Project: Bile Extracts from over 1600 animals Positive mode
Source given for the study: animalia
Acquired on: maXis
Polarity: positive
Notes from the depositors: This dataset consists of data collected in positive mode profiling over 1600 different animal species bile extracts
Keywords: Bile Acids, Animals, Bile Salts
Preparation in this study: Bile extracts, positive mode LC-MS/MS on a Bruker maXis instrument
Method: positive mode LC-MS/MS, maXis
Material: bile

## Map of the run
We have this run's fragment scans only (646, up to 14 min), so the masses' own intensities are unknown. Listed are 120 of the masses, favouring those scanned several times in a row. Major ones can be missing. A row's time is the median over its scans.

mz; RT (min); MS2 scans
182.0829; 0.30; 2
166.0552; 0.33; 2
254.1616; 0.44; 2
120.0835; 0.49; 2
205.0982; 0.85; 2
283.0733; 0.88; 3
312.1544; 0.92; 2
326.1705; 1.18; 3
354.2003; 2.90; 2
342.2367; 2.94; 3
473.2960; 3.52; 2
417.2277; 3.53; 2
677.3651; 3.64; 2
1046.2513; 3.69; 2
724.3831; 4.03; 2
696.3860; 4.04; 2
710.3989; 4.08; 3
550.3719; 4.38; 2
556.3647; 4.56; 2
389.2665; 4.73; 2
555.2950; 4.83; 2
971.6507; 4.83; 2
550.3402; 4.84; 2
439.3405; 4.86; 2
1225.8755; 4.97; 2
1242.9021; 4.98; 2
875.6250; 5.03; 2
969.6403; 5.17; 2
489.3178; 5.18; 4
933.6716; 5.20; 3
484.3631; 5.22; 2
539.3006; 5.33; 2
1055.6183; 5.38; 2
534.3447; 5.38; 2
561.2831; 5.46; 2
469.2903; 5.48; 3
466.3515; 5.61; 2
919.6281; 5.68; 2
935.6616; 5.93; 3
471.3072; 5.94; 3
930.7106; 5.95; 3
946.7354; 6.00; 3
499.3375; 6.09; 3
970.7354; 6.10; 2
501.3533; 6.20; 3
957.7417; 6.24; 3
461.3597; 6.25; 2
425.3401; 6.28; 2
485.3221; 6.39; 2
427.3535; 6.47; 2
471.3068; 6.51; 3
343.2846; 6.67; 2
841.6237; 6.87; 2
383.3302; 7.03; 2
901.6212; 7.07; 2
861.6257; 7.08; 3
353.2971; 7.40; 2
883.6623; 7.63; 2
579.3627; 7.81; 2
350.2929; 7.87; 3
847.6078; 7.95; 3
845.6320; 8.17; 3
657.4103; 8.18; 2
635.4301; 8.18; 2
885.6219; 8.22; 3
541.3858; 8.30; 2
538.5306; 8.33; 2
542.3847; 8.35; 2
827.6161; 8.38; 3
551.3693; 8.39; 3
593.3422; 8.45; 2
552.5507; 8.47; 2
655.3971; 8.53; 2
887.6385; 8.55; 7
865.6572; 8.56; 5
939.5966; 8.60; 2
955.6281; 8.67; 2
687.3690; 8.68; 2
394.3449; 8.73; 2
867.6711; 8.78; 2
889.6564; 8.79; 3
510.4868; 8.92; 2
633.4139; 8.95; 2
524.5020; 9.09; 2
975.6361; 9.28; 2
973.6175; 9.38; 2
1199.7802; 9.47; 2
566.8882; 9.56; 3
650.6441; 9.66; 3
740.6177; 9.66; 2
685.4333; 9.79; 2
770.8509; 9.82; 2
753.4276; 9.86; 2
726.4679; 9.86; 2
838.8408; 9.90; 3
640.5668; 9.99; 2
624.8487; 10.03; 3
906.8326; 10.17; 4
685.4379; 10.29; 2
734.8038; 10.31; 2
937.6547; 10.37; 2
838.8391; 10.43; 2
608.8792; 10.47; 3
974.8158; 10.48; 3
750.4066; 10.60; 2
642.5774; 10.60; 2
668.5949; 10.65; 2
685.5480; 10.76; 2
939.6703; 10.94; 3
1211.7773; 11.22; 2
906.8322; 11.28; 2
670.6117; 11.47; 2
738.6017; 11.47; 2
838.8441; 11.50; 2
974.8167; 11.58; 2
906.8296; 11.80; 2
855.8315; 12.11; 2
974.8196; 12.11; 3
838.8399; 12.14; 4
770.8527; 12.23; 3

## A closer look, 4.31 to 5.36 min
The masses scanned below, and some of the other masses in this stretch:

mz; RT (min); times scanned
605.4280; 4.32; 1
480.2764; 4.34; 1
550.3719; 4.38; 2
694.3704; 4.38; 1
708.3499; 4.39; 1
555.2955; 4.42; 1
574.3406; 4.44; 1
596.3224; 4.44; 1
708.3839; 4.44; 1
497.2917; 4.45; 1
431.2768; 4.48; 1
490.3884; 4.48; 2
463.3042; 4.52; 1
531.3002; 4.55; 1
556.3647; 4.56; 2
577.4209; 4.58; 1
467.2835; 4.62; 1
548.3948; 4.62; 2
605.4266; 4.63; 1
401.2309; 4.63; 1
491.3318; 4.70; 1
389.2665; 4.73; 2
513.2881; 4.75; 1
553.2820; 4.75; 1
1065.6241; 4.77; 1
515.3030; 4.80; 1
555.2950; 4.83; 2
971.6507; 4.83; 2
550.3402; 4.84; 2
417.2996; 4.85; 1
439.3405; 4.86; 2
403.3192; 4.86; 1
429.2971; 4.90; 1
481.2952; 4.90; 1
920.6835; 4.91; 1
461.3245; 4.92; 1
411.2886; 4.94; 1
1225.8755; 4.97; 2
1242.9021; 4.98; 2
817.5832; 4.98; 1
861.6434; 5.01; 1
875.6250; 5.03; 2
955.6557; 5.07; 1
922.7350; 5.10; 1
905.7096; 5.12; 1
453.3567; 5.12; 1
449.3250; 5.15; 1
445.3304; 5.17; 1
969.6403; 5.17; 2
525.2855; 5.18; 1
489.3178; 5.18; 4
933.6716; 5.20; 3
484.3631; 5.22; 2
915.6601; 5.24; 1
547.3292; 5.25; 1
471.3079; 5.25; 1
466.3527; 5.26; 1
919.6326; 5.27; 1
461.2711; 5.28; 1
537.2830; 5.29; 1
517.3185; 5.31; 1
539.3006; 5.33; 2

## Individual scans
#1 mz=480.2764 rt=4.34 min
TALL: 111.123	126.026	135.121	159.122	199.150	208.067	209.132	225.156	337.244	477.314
Ion formula probably C26H42NO5S+. Likely class: Steroids and steroid derivatives.
Annotated peaks:
- 159.122 C9H19S+
- 199.150 C15H19+
- 209.132 C16H17+
- 337.244 C17H37O4S+

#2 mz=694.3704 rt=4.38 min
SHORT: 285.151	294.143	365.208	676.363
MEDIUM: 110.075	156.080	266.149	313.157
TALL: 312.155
Ion formula probably C38H52N3O9+. Likely class: Steroids and steroid derivatives.
Annotated peaks:
- 156.080 C11H10N+
- 285.151 C18H21O3+
- 312.155 C14H22N3O5+
- 365.208 C19H29N2O5+
- 676.363 C38H50N3O8+ (H2O lost)
Possible structures for C38H51N3O9 [M+H]+ (probability):
- CC12CCC(OC(=O)C(Cc3cnc[nH]3)NC(=O)CCCCCCC(=O)O)CC1(O)CCC1C2CCC2(C)C(c3ccc(=O)oc3)CC3OC312 0.15
- something else 0.85

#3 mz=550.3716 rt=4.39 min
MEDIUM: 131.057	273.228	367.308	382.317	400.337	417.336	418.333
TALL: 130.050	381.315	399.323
Ion formula probably C31H52NO7+.
Annotated peaks:
- 130.050 C5H8NO3+
- 381.315 C27H41O+
- 417.336 C27H45O3+
- 418.333 C26H44NO3+

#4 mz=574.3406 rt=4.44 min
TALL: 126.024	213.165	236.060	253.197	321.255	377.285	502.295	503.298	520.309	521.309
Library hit: CC(CCC(O)C(C)C(=O)NCCS(=O)(=O)O)C1CCC2C3C(O)CC4CC(O)CCC4(C)C3CC(O)C12C; C29H51NO8S; [M+H]+.
Annotated peaks:
- 126.024 C2H8NO3S+
- 213.165 C16H21+
- 236.060 C8H14NO5S+
- 253.197 C19H25+
- 377.285 C27H37O+
- 520.309 C29H46NO5S+ (3 H2O lost)

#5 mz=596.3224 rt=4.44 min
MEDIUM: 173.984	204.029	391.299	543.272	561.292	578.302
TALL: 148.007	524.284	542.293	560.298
Elutes with scan 4, and together they fit one molecule, C29H51NO8S, as [M+H]+ there and [M+Na]+ here. Likely CC(CCC(O)C(C)C(=O)NCCS(=O)(=O)O)C1CCC2C3C(O)CC4CC(O)CCC4(C)C3CC(O)C12C or a close isomer (C29H51NO8S, [M+Na]+). Likely class: Steroids and steroid derivatives.
Annotated peaks:
- 148.007 C4H6NO3S+
- 173.984 C3H5NNaO4S+
Possible structures for C29H51NO8S [M+Na]+ (probability):
- CC(CCC(O)C(C)C(=O)NCCS(=O)(=O)O)C1CCC2C3C(O)CC4CC(O)CCC4(C)C3CC(O)C12C 0.26
- something else 0.74

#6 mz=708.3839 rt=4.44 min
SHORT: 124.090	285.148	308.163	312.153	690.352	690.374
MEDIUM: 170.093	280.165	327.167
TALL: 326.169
Likely formula C39H53N3O9 ([M+H]+, ion C39H54N3O9+). Likely class: Steroids and steroid derivatives.
Annotated peaks:
- 170.093 C7H12N3O2+
- 280.165 C14H22N3O3+
- 327.167 C13H27O9+
- 690.374 C39H52N3O8+ (H2O lost)
Possible structures for C39H53N3O9 [M+H]+ (probability):
- Cn1cnc(CC(NC(=O)CCCCCCC(=O)OC2CCC3(C)C4CCC5(C)C(c6ccc(=O)oc6)CC6OC65C4CCC3(O)C2)C(=O)O)c1 (in silico) 0.07
- Cn1cnc(CC(NC(=O)CCCCCCC(=O)OC2CCC3(C)C(CCC4C3CCC3(C)C(c5ccc(=O)oc5)C(O)C5OC453)C2)C(=O)O)c1 (in silico) 0.04
- something else 0.89

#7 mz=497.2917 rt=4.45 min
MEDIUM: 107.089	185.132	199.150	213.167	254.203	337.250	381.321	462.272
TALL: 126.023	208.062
The ion is C27H45O6S+. This scan alone may not settle the call.

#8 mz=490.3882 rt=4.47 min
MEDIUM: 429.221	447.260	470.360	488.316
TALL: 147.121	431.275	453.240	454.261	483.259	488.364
Ion formula probably C30H52NO4+.

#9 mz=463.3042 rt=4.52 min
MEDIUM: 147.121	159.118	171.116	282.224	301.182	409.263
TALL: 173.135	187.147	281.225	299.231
Ion formula probably C27H43O6+.
Annotated peaks:
- 159.118 C12H15+
- 171.116 C13H15+
- 187.147 C14H19+
- 281.225 C21H29+
- 301.182 C19H25O3+
- 409.263 C23H37O6+ (C4H6 lost)

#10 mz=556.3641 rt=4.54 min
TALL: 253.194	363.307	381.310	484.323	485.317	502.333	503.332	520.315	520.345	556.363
Precursor loses 2 H2O to 520.345, 3 H2O to 502.333. Formula candidates: C30H54NO6S+ 0.11. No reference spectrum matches.

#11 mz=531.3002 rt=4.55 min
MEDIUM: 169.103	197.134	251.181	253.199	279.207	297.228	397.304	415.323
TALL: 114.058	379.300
Ion formula probably C27H47O8S+. This scan alone may not settle the call. Much of the strong signal is not assigned to this ion.

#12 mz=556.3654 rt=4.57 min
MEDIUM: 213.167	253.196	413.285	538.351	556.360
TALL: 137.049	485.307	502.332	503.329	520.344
Precursor loses 2 H2O to 520.344. Formula: undetermined. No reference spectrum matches.

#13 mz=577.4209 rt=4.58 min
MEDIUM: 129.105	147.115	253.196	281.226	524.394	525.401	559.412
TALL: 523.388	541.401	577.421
Ion formula probably C33H57N2O6+.
Annotated peaks:
- 253.196 C19H25+
- 281.226 C21H29+
- 541.401 C33H53N2O4+ (2 H2O lost)
- 559.412 C33H55N2O5+ (H2O lost)
- 577.421 precursor

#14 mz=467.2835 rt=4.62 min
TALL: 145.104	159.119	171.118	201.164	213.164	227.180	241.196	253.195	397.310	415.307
Low-mass fragments fit 171.118 C13H15+. Formula: undetermined. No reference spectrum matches.

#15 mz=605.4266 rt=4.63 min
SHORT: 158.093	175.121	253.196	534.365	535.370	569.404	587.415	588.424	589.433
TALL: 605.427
Ion formula probably C33H57N4O6+.
Annotated peaks:
- 158.093 C6H12N3O2+
- 253.196 C19H25+
- 535.370 C32H47N4O3+
- 569.404 C33H53N4O4+ (2 H2O lost)
- 587.415 C33H55N4O5+ (H2O lost)
- 605.427 precursor

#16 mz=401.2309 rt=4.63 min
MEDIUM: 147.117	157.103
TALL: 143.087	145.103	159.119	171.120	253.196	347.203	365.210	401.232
Tentatively Marinobufagenin, CC12CCC(O)CC1(O)CCC1C2CCC2(C)C(c3ccc(=O)oc3)CC3OC312 or a related isomer (C24H32O5, [M+H]+). Likely class: Steroids and steroid derivatives.
Annotated peaks:
- 143.087 C11H11+
- 147.117 C11H15+
- 157.103 C12H13+
- 159.119 C12H15+
- 253.196 C19H25+
- 347.203 C24H27O2+ (3 H2O lost)
- 365.210 C24H29O3+ (2 H2O lost)
- 401.232 precursor
Possible structures (probability):
- Marinobufagenin, CC12CCC(O)CC1(O)CCC1C2CCC2(C)C(c3ccc(=O)oc3)CC3OC312 as [M+H]+ 0.41
- CC12CCC(O)CC1CCC1C2C(O)CC2(C)C(c3ccc(=O)oc3)CC3OC312 as [M+H]+ 0.16
- 20,21-epoxy-resibufogenin, CC12CCC(O)CC1CCC1C2CCC2(C)C(C34C=CC(=O)OC3O4)CC3OC312 as [M+H]+ 0.07
- CC12CCC(O)CC1CC(O)C1C2CCC2(C)C(c3ccc(=O)oc3)C(O)CC12O as [M+H-H2O]+ 0.07
- Desacetylcinobufagin, CC12CCC(O)CC1CCC1C2CCC2(C)C(c3ccc(=O)oc3)C(O)C3OC132 as [M+H]+ 0.06
- something else 0.23

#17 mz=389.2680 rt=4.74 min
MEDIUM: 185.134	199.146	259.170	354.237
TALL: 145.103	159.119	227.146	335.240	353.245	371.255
Likely formula C24H36O4 ([M+H]+, ion C24H37O4+).

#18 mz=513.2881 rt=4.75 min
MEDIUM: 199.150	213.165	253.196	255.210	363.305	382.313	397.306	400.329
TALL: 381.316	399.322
Ion formula probably C27H45O7S+.

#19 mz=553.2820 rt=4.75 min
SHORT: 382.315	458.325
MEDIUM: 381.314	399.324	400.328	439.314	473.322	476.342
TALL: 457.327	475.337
Ion formula probably C27H46NaO8S+. Much of the strong signal is not assigned to this ion.

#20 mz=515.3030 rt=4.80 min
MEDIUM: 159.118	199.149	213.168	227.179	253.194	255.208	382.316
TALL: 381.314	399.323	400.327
The ion is C27H47O7S+. Much of the strong signal is not assigned to this ion.

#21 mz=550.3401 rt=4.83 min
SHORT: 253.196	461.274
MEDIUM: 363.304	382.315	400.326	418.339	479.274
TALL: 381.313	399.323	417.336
The ion is C27H52NO8S+.

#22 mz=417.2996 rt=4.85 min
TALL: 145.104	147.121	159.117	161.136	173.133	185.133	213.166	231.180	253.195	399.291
Likely formula C26H44O6 ([M+H-2H2O]+, ion C26H41O4+). Likely class: Steroids and steroid derivatives.
Annotated peaks:
- 159.117 C12H15+
- 173.133 C13H17+
- 185.133 C14H17+
- 213.166 C16H21+
- 253.195 C19H25+
- 399.291 C26H39O3+ (H2O lost)

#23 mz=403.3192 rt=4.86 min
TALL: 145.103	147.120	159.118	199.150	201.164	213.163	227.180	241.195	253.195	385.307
The ion is C26H43O3+. This ion alone may not settle the call.

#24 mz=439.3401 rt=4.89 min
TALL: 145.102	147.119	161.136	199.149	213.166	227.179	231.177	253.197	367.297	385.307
The ion is C26H47O5+.

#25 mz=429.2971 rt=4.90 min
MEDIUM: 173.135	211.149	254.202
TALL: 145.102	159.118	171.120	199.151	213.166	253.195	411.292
Ion formula probably C27H41O4+.
Annotated peaks:
- 145.102 C11H13+
- 159.118 C12H15+
- 211.149 C16H19+
- 253.195 C19H25+
- 411.292 C27H39O3+ (H2O lost)

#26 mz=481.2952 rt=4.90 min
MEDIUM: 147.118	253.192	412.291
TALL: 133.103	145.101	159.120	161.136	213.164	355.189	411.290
Likely formula C27H48O7S ([M+H-2H2O]+, ion C27H45O5S+). Likely class: Steroids and steroid derivatives. This scan alone may not settle the call.
Annotated peaks:
- 145.101 C11H13+
- 147.118 C11H15+
- 159.120 C9H19S+
- 161.136 C9H21S+
- 213.164 C16H21+
- 411.290 C27H39O3+

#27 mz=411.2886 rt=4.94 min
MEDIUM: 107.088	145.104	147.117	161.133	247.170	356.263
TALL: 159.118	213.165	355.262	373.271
Low-mass fragments fit 161.133 C12H17+, 159.118 C12H15+, 147.117 C11H15+. Formula: undetermined. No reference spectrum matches. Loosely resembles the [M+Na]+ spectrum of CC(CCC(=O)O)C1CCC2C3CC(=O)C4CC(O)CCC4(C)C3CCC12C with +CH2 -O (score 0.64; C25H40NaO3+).

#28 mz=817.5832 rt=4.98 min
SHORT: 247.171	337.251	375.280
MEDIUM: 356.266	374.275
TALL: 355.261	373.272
The ion is C48H81O10+.

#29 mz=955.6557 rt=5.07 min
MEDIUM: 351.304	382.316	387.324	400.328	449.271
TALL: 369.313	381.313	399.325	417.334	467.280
Ion formula probably C54H92NaO12+. This scan alone may not settle the call.
Annotated peaks:
- 417.334 C25H46NaO3+
Possible structures for C27H46O6 [2M+Na]+ (probability):
- COCCOC(=O)CCC(C)C1CCC2C3C(O)CC4CC(O)CCC4(C)C3CC(O)C12C 0.04
- CC(CO)CC=CC(C)C1C(O)C(O)C2C1(C)CCC1C3(C)CCC(O)CC3C(O)CC12O 0.03
- CC(CCC(=O)OCCCO)C1CCC2C3C(O)CC4CC(O)CCC4(C)C3CC(O)C12C 0.03
- something else 0.90

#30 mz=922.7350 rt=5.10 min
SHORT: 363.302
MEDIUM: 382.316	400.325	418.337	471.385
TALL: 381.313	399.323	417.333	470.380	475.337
The ion is C54H100NO10+. This ion alone may not settle the call.

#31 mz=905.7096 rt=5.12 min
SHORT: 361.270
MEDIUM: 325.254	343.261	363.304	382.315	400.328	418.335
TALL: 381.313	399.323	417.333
Ion formula probably C54H97O10+. This ion alone may not settle the call.

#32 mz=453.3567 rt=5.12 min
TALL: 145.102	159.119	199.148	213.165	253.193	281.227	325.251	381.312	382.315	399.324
The ion is C27H49O5+.

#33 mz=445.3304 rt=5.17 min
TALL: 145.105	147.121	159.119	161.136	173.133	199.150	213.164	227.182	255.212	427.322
The ion is C28H45O4+. Likely class: Steroids and steroid derivatives.
Annotated peaks:
- 173.133 C13H17+
- 199.150 C15H19+
- 213.164 C16H21+
- 227.182 C17H23+
- 255.212 C19H27+
- 427.322 C28H43O3+ (H2O lost)

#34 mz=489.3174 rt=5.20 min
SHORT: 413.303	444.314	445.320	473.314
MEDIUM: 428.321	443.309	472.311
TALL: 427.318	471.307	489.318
Likely formula C27H46O6 ([M+Na]+, ion C27H46NaO6+). Likely class: Steroids and steroid derivatives. This scan alone may not settle the call.
Annotated peaks:
- 427.318 C26H44NaO3+ (CH2O3 lost)
- 471.307 C27H44NaO5+ (H2O lost)
- 489.318 precursor

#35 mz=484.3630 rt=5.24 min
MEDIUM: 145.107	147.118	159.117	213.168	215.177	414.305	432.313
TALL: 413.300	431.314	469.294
Appears at about the same time as scan 34, and the two masses fit one molecule, C27H46O6, as [M+Na]+ there and [M+NH4]+ here. So this ion is probably C27H50NO6+.

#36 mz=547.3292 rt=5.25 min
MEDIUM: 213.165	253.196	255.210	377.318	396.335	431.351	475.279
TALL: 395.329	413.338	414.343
Likely formula C28H50O8S ([M+H]+, ion C28H51O8S+). Much of the strong signal is not assigned to this ion.

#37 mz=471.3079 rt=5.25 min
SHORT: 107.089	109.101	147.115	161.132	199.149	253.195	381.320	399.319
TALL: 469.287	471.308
Ion formula probably C27H44NaO5+.

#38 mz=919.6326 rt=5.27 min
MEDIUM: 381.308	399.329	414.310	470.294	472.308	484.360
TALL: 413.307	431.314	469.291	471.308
Ion formula probably C54H88NaO10+. This scan alone may not settle the call.
Annotated peaks:
- 399.329 C27H43O2+

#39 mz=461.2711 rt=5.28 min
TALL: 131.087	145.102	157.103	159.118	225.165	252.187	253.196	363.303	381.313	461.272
Ion formula probably C27H41O4S+. This ion alone may not settle the call.
Annotated peaks:
- 131.087 C10H11+
- 145.102 C11H13+
- 157.103 C12H13+
- 159.118 C12H15+
- 225.165 C17H21+
- 253.196 C19H25+
- 363.303 C27H39+ (H2O4S lost)
- 381.313 C27H41O+ (SO3 lost)
- 461.272 precursor

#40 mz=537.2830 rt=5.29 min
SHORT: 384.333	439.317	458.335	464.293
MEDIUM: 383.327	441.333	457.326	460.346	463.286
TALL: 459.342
Likely formula C27H46O7S ([M+Na]+, ion C27H46NaO7S+). Much of the strong signal is not assigned to this ion.

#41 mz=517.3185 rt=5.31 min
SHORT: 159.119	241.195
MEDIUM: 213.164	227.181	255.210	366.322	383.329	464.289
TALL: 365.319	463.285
Likely formula C27H48O7S ([M+H]+, ion C27H49O7S+). Likely class: Steroids and steroid derivatives.
Annotated peaks:
- 159.119 C12H15+
- 213.164 C16H21+
- 227.181 C17H23+
- 241.195 C18H25+
- 255.210 C19H27+
- 463.285 C27H43O4S+ (3 H2O lost)
Possible structures for C27H48O7S [M+H]+ (probability):
- CC(CCCC(C)C1CCC2C3C(O)CC4CC(O)CCC4(C)C3CC(O)C12C)COS(=O)(=O)O (in silico) 0.13
- something else 0.87

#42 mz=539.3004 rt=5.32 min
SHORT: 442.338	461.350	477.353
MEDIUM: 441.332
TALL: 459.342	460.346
Comes out with scan 41, and the two masses fit one molecule, C27H48O7S, as [M+H]+ there and [M+Na]+ here. That would make the ion C27H48NaO7S+.
Annotated peaks:
- 441.332 C27H46NaO3+ (H2O4S lost)
- 459.342 C27H48NaO4+ (SO3 lost)

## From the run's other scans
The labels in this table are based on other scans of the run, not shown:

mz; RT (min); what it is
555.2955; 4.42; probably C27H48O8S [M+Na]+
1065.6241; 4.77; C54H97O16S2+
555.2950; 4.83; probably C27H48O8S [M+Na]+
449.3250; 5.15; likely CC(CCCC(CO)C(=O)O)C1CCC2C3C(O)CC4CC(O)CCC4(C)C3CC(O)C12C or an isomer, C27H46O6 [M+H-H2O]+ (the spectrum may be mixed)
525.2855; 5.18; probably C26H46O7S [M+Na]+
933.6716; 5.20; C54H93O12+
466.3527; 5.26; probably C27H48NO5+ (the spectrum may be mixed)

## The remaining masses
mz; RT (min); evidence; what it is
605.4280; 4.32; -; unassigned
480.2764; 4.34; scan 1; tentatively C26H42NO5S+
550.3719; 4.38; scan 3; tentatively C31H52NO7+
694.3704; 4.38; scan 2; tentatively C38H52N3O9+
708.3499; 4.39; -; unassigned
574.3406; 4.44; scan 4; putatively CC(CCC(O)C(C)C(=O)NCCS(=O)(=O)O)C1CCC2C3C(O)CC4CC(O)CCC4(C)C3CC(O)C12C, C29H51NO8S [M+H]+
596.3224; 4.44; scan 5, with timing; probably [M+Na]+ of the molecule that gives 574.3406 (C29H51NO8S)
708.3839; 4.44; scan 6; probably C39H53N3O9 [M+H]+
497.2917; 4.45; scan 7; probably C27H45O6S+
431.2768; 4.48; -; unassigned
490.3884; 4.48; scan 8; tentatively C30H52NO4+
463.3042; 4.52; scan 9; tentatively C27H43O6+
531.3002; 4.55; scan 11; tentatively C27H47O8S+ (the spectrum may be mixed)
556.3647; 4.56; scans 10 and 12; unassigned
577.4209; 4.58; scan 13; tentatively C33H57N2O6+
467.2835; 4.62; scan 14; unassigned
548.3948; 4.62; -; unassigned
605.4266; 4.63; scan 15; tentatively C33H57N4O6+
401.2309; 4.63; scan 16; tentatively Marinobufagenin or an isomer, C24H32O5 [M+H]+
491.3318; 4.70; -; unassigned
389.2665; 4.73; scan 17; probably C24H36O4 [M+H]+
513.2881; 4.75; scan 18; tentatively C27H45O7S+
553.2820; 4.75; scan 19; tentatively C27H46NaO8S+ (the spectrum may be mixed)
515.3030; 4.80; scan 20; probably C27H47O7S+ (the spectrum may be mixed)
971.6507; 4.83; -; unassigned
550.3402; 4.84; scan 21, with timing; probably [M+NH4]+ of the molecule that gives 555.2950 (C27H48O8S)
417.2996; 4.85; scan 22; probably C26H44O6 [M+H-2H2O]+
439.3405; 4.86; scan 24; probably C26H47O5+
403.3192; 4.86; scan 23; probably C26H43O3+
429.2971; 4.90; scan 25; tentatively C27H41O4+
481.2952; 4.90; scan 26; probably C27H48O7S [M+H-2H2O]+
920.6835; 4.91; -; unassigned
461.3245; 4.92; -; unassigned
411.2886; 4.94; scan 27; unassigned
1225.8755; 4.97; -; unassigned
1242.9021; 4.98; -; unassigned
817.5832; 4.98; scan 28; probably C48H81O10+
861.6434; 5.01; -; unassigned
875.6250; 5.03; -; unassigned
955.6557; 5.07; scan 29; tentatively C54H92NaO12+
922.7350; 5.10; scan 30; probably C54H100NO10+
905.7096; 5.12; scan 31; tentatively C54H97O10+
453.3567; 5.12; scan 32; probably C27H49O5+
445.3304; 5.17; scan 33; C28H45O4+
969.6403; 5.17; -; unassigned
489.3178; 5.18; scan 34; probably C27H46O6 [M+Na]+
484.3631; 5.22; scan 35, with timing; probably [M+NH4]+ of the molecule that gives 489.3178 (C27H46O6)
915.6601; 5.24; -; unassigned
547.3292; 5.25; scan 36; probably C28H50O8S [M+H]+ (the spectrum may be mixed)
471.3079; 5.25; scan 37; tentatively C27H44NaO5+
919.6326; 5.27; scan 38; tentatively C54H88NaO10+
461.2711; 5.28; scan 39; tentatively C27H41O4S+
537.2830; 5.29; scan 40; probably C27H46O7S [M+Na]+ (the spectrum may be mixed)
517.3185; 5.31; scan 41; probably C27H48O7S [M+H]+
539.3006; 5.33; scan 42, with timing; probably [M+Na]+ of the molecule that gives 517.3185 (C27H48O7S)

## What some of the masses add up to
- At 4.44 min, 2 masses probably come from one molecule, putatively CC(CCC(O)C(C)C(=O)NCCS(=O)(=O)O)C1CCC2C3C(O)CC4CC(O)CCC4(C)C3CC(O)C12C (C29H51NO8S): 574.3406 [M+H]+ and 596.3224 [M+Na]+.
- At 4.83 min, 2 masses probably come from one molecule, C27H48O8S: 555.2950 [M+Na]+ and 550.3402 [M+NH4]+.
- At 5.18 min, 2 masses probably come from one molecule, C27H46O6: 489.3178 [M+Na]+ and 484.3631 [M+NH4]+.
- At 5.31 min, 2 masses probably come from one molecule, C27H48O7S: 517.3185 [M+H]+ and 539.3006 [M+Na]+.